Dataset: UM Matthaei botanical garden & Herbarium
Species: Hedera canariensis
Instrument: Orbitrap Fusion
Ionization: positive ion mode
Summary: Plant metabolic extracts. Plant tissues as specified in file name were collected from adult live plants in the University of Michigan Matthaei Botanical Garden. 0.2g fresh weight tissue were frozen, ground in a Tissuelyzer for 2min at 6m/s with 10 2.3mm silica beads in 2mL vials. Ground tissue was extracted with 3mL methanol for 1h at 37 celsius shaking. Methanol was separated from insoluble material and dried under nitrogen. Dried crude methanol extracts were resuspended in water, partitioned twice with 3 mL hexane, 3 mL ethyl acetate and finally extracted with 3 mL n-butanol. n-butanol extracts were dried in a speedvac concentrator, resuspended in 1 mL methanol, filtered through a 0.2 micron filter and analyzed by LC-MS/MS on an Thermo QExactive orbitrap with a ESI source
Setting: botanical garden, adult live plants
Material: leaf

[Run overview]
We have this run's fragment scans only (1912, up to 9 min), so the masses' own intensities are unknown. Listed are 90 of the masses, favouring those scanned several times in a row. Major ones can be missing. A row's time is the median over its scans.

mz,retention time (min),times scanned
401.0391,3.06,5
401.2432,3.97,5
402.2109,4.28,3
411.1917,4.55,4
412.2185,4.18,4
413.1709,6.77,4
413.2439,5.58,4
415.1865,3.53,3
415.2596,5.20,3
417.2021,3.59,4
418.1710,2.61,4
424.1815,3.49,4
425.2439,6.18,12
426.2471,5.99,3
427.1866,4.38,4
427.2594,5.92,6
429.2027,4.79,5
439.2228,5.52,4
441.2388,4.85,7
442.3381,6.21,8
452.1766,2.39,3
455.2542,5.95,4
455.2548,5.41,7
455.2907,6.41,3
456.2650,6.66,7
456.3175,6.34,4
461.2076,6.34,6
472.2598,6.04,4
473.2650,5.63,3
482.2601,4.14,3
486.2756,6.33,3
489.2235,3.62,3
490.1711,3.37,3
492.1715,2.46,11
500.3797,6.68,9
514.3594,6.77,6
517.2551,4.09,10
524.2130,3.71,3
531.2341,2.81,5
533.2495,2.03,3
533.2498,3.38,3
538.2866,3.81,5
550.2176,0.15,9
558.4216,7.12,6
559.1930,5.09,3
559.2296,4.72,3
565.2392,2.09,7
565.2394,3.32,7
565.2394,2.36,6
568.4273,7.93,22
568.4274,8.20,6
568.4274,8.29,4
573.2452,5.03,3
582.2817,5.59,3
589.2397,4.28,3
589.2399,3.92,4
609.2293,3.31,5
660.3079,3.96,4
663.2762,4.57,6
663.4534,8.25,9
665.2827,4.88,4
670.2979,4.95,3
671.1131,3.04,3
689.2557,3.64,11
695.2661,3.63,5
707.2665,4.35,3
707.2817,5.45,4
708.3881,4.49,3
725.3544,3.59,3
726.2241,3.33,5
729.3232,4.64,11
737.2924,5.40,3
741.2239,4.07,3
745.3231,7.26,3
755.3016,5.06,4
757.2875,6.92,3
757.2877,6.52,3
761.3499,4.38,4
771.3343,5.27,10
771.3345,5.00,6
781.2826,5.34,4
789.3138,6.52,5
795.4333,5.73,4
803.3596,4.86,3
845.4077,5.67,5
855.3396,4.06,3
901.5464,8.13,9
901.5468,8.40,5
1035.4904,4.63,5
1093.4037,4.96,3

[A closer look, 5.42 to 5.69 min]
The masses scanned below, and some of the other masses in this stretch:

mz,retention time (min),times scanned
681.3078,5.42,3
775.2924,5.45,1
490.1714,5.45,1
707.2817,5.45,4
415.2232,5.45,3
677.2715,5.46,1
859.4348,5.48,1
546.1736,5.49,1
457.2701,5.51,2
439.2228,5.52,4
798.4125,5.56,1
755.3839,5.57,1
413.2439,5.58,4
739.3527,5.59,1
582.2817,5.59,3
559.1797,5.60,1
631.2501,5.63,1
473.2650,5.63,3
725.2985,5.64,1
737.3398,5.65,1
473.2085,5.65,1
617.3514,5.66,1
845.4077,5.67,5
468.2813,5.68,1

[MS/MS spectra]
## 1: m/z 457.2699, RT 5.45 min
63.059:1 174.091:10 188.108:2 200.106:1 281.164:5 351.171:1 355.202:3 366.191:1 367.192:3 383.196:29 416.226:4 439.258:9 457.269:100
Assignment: C26H37N2O5+; most likely C26H36N2O5 as [M+H]+. No structure assigned.

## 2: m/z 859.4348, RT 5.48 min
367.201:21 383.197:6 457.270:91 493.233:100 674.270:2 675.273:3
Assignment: Best ion formula, uncertain: C42H67O18+. This scan alone may not settle the call.

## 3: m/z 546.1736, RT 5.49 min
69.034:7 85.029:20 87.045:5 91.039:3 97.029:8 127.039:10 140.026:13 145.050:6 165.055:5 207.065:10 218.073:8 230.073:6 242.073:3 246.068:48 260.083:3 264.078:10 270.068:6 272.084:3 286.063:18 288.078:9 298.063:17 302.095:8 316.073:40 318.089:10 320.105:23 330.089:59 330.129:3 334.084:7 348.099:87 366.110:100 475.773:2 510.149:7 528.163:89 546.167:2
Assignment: Neutral losses: H2O to 528.163, C6H12O6 to 366.110. By mass alone: 145.050 C6H9O4+, 127.039 C6H7O3+, 97.029 C5H5O2+, 85.029 C4H5O2+. Tentative formulas, best first: C28H29NNaO9+ 0.45. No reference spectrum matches.

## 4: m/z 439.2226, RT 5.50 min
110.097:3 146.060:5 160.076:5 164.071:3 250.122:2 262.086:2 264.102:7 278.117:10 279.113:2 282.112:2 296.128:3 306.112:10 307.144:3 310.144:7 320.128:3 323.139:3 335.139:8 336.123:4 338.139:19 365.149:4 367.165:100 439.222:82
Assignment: The ion is C25H31N2O5+.
Assigned peaks:
  146.060: C9H8NO+
  160.076: C10H10NO+
  264.102: C17H14NO2+
  278.117: C18H16NO2+
  306.112: C19H16NO3+
  310.144: C19H20NO3+
  335.139: C20H19N2O3+
  338.139: C20H20NO4+
  367.165: C21H23N2O4+ (loss of C4H8O)
  439.222: C25H31N2O5+ precursor

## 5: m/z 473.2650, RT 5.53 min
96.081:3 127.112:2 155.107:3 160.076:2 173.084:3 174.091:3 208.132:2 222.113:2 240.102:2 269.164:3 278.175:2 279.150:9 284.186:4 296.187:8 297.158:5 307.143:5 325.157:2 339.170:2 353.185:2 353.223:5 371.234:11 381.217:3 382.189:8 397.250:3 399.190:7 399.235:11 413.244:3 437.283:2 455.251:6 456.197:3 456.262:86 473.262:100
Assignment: C26H37N2O6+; most likely C26H36N2O6 as [M+H]+. No structure assigned.
Assigned peaks:
  279.150: C18H19N2O+
  284.186: C15H26NO4+
  296.187: C16H26NO4+
  353.223: C22H29N2O2+
  371.234: C22H31N2O3+
  397.250: C24H33N2O3+ (loss of C2H4O3)
  456.262: C26H36N2O5+•
  473.262: C26H37N2O6+ precursor

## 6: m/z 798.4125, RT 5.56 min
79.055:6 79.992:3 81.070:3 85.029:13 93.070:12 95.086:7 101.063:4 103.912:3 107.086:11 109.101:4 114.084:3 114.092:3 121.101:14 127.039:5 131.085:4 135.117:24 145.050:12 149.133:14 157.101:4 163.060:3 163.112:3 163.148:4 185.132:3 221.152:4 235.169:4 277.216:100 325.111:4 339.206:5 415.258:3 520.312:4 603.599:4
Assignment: By mass alone: 149.133 C11H17+, 145.050 C6H9O4+, 135.117 C10H15+, 121.101 C9H13+, 107.086 C8H11+, 93.070 C7H9+. No formula scored well. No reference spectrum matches.

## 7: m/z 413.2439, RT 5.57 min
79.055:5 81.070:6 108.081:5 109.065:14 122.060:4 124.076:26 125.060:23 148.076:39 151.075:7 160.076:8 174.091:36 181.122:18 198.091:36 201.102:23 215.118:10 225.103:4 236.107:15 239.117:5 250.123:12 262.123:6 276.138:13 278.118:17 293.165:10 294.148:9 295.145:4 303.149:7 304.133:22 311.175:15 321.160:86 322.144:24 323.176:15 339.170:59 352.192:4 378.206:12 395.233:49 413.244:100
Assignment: C24H33N2O4+; most likely C24H32N2O4 as [M+H]+. No structure assigned.
Assigned peaks:
  79.055: C6H7+
  81.070: C6H9+
  108.081: C7H10N+
  109.065: C7H9O+
  122.060: C7H8NO+
  124.076: C7H10NO+
  125.060: C7H9O2+
  148.076: C9H10NO+
  151.075: C9H11O2+
  160.076: C10H10NO+
  174.091: C11H12NO+
  181.122: C11H17O2+
  198.091: C13H12NO+
  201.102: C12H13N2O+
  215.118: C13H15N2O+
  225.103: C14H13N2O+
  236.107: C16H14NO+
  250.123: C17H16NO+
  293.165: C19H21N2O+
  294.148: C19H20NO2+
  295.145: C18H19N2O2+
  311.175: C19H23N2O2+
  323.176: C20H23N2O2+ (loss of C4H10O2)
  339.170: C20H23N2O3+ (loss of C4H10O)
  378.206: C24H28NO3+ (loss of H2O + NH3)
  395.233: C24H31N2O3+ (loss of H2O)
  413.244: C24H33N2O4+ precursor

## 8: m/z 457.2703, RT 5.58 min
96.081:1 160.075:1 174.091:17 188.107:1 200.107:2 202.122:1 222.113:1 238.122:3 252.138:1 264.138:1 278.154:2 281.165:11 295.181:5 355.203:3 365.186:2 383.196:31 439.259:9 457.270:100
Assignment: The ion is C26H37N2O5+.
Assigned peaks:
  96.081: C6H10N+
  174.091: C11H12NO+
  188.107: C12H14NO+
  200.107: C13H14NO+
  238.122: C16H16NO+
  278.154: C19H20NO+
  281.165: C18H21N2O+
  295.181: C19H23N2O+
  355.203: C21H27N2O3+
  383.196: C22H27N2O4+ (loss of C4H10O)
  439.259: C26H35N2O4+ (loss of H2O)
  457.270: C26H37N2O5+ precursor

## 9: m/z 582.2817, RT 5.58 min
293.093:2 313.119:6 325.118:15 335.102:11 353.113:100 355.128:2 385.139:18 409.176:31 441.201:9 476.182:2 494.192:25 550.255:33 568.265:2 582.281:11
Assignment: Best ion formula, uncertain: C31H40N3O8+. Another ion of the same compound would help confirm this.
Assigned peaks:
  313.119: C17H17N2O4+
  325.118: C18H17N2O4+
  335.102: C19H15N2O4+
  353.113: C19H17N2O5+
  385.139: C20H21N2O6+
  409.176: C23H25N2O5+
  494.192: C26H28N3O7+ (loss of C5H12O)
  550.255: C30H36N3O7+ (loss of CH4O)
  582.281: C31H40N3O8+ precursor

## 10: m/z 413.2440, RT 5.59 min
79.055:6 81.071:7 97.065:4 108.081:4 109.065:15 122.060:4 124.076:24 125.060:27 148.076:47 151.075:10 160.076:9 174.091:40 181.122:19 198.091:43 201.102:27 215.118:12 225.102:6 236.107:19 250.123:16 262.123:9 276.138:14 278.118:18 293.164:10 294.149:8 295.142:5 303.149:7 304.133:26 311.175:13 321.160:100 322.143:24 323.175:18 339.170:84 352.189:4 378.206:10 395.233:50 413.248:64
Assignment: Neutral losses: H2O to 395.233, H2O + NH3 to 378.206. Tentative formulas, best first: C24H33N2O4+ 0.92. The first would be C24H32N2O4 as [M+H]+. Assuming C24H33N2O4+: assigned product ions: 395.233 C24H31N2O3+, 378.206 C24H28NO3+, 339.170 C20H23N2O3+, 323.175 C20H23N2O2+, 311.175 C19H23N2O2+, 294.149 C19H20NO2+, 293.164 C19H21N2O+, 250.123 C17H16NO+, 236.107 C16H14NO+, 225.102 C14H13N2O+, 215.118 C13H15N2O+, 201.102 C12H13N2O+, 198.091 C13H12NO+, 181.122 C11H17O2+, 174.091 C11H12NO+, 160.076 C10H10NO+, 151.075 C9H11O2+, 148.076 C9H10NO+, 125.060 C7H9O2+, 124.076 C7H10NO+, 122.060 C7H8NO+, 109.065 C7H9O+, 97.065 C6H9O+, 81.071 C6H9+, 79.055 C6H7+. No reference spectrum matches.

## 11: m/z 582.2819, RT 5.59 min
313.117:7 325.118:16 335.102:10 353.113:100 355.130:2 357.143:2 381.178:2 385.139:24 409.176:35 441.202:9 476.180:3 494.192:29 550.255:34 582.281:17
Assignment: Best ion formula, uncertain: C31H40N3O8+. Another ion of the same compound would help confirm this.
Assigned peaks:
  325.118: C18H17N2O4+
  335.102: C19H15N2O4+
  353.113: C19H17N2O5+
  385.139: C20H21N2O6+
  409.176: C23H25N2O5+
  441.202: C24H29N2O6+
  494.192: C26H28N3O7+ (loss of C5H12O)
  550.255: C30H36N3O7+ (loss of CH4O)
  582.281: C31H40N3O8+ precursor

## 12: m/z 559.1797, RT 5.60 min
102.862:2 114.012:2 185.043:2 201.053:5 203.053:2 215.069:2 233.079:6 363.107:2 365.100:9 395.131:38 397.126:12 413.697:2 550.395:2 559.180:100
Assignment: Best ion formula, uncertain: C26H32NaO12+.
Assigned peaks:
  185.043: C6H10NaO5+
  201.053: C10H10NaO3+
  203.053: C6H12NaO6+
  215.069: C11H12NaO3+
  233.079: C11H14NaO4+
  363.107: C18H19O8+
  365.100: C19H18NaO6+
  395.131: C17H24NaO9+
  397.126: C20H22NaO7+
  559.180: C26H32NaO12+ precursor

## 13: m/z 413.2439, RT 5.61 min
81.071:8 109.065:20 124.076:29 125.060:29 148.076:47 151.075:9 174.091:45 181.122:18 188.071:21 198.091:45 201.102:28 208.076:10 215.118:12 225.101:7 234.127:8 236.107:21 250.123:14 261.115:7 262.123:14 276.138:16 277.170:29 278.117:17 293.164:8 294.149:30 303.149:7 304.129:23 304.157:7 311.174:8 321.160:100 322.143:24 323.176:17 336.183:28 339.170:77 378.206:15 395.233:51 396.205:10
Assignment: C24H33N2O4+; most likely C24H32N2O4 as [M+H]+. No structure assigned.
Assigned peaks:
  81.071: C6H9+
  109.065: C7H9O+
  124.076: C7H10NO+
  125.060: C7H9O2+
  148.076: C9H10NO+
  151.075: C9H11O2+
  174.091: C11H12NO+
  181.122: C11H17O2+
  188.071: C11H10NO2+
  198.091: C13H12NO+
  201.102: C12H13N2O+
  208.076: C14H10NO+
  215.118: C13H15N2O+
  234.127: C17H16N+
  236.107: C16H14NO+
  250.123: C17H16NO+
  277.170: C19H21N2+
  294.149: C19H20NO2+
  323.176: C20H23N2O2+ (loss of C4H10O2)
  336.183: C21H24N2O2+•
  339.170: C20H23N2O3+ (loss of C4H10O)
  378.206: C24H28NO3+ (loss of H2O + NH3)
  395.233: C24H31N2O3+ (loss of H2O)

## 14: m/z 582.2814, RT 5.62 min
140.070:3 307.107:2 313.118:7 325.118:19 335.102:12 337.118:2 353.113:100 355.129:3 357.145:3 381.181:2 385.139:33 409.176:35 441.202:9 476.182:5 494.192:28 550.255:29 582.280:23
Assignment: Best ion formula, uncertain: C31H40N3O8+. Another ion of the same compound would help confirm this.
Assigned peaks:
  313.118: C17H17N2O4+
  325.118: C18H17N2O4+
  335.102: C19H15N2O4+
  353.113: C19H17N2O5+
  385.139: C20H21N2O6+
  409.176: C23H25N2O5+
  441.202: C24H29N2O6+
  494.192: C26H28N3O7+ (loss of C5H12O)
  550.255: C30H36N3O7+ (loss of CH4O)
  582.280: C31H40N3O8+ precursor

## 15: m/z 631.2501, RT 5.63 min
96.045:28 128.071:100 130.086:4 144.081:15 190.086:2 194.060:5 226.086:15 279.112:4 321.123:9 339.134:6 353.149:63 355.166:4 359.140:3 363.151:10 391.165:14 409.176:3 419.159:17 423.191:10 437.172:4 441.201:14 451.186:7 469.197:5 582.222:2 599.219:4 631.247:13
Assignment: By mass alone: 144.081 C10H10N+, 128.071 C6H10NO2+, 96.045 C5H6NO+. Tentative formulas, best first: C31H39N2O12+ 0.25. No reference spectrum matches.

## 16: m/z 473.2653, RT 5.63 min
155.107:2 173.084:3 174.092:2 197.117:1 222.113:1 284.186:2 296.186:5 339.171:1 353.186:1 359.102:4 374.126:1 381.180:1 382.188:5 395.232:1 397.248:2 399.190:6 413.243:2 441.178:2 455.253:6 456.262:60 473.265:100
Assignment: Best ion formula, uncertain: C26H37N2O6+.
Assigned peaks:
  155.107: C9H15O2+
  296.186: C16H26NO4+
  455.253: C26H35N2O5+ (loss of H2O)
  456.262: C26H36N2O5+•
  473.265: C26H37N2O6+ precursor

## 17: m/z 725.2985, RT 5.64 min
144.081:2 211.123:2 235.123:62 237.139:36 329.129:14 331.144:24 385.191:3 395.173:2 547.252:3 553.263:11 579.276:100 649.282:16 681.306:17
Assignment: Best ion formula, uncertain: C33H50NaO16+. Another ion of the same compound would help confirm this.

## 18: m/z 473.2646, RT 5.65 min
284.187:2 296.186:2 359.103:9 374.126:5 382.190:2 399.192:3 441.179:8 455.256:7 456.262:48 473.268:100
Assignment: Best ion formula, uncertain: C26H37N2O6+.
Assigned peaks:
  296.186: C16H26NO4+
  399.192: C22H27N2O5+ (loss of C4H10O)
  456.262: C26H36N2O5+•
  473.268: C26H37N2O6+ precursor

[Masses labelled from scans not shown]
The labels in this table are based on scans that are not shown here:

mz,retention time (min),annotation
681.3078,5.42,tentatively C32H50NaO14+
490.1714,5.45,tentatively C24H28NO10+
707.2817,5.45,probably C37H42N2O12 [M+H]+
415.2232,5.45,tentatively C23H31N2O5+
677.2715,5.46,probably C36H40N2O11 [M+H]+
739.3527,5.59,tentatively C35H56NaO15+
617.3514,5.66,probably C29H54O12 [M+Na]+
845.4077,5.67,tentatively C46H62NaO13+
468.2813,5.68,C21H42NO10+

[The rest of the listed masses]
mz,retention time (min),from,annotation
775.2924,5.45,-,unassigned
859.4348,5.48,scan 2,tentatively C42H67O18+
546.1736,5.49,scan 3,unassigned
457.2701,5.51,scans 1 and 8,probably C26H36N2O5 [M+H]+
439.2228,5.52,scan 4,C25H31N2O5+
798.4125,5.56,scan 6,unassigned
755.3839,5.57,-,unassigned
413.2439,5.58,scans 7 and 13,probably C24H32N2O4 [M+H]+
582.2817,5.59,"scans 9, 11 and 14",tentatively C31H40N3O8+
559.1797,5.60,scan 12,tentatively C26H32NaO12+
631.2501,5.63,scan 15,unassigned
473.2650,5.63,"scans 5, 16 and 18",probably C26H36N2O6 [M+H]+
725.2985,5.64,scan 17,tentatively C33H50NaO16+
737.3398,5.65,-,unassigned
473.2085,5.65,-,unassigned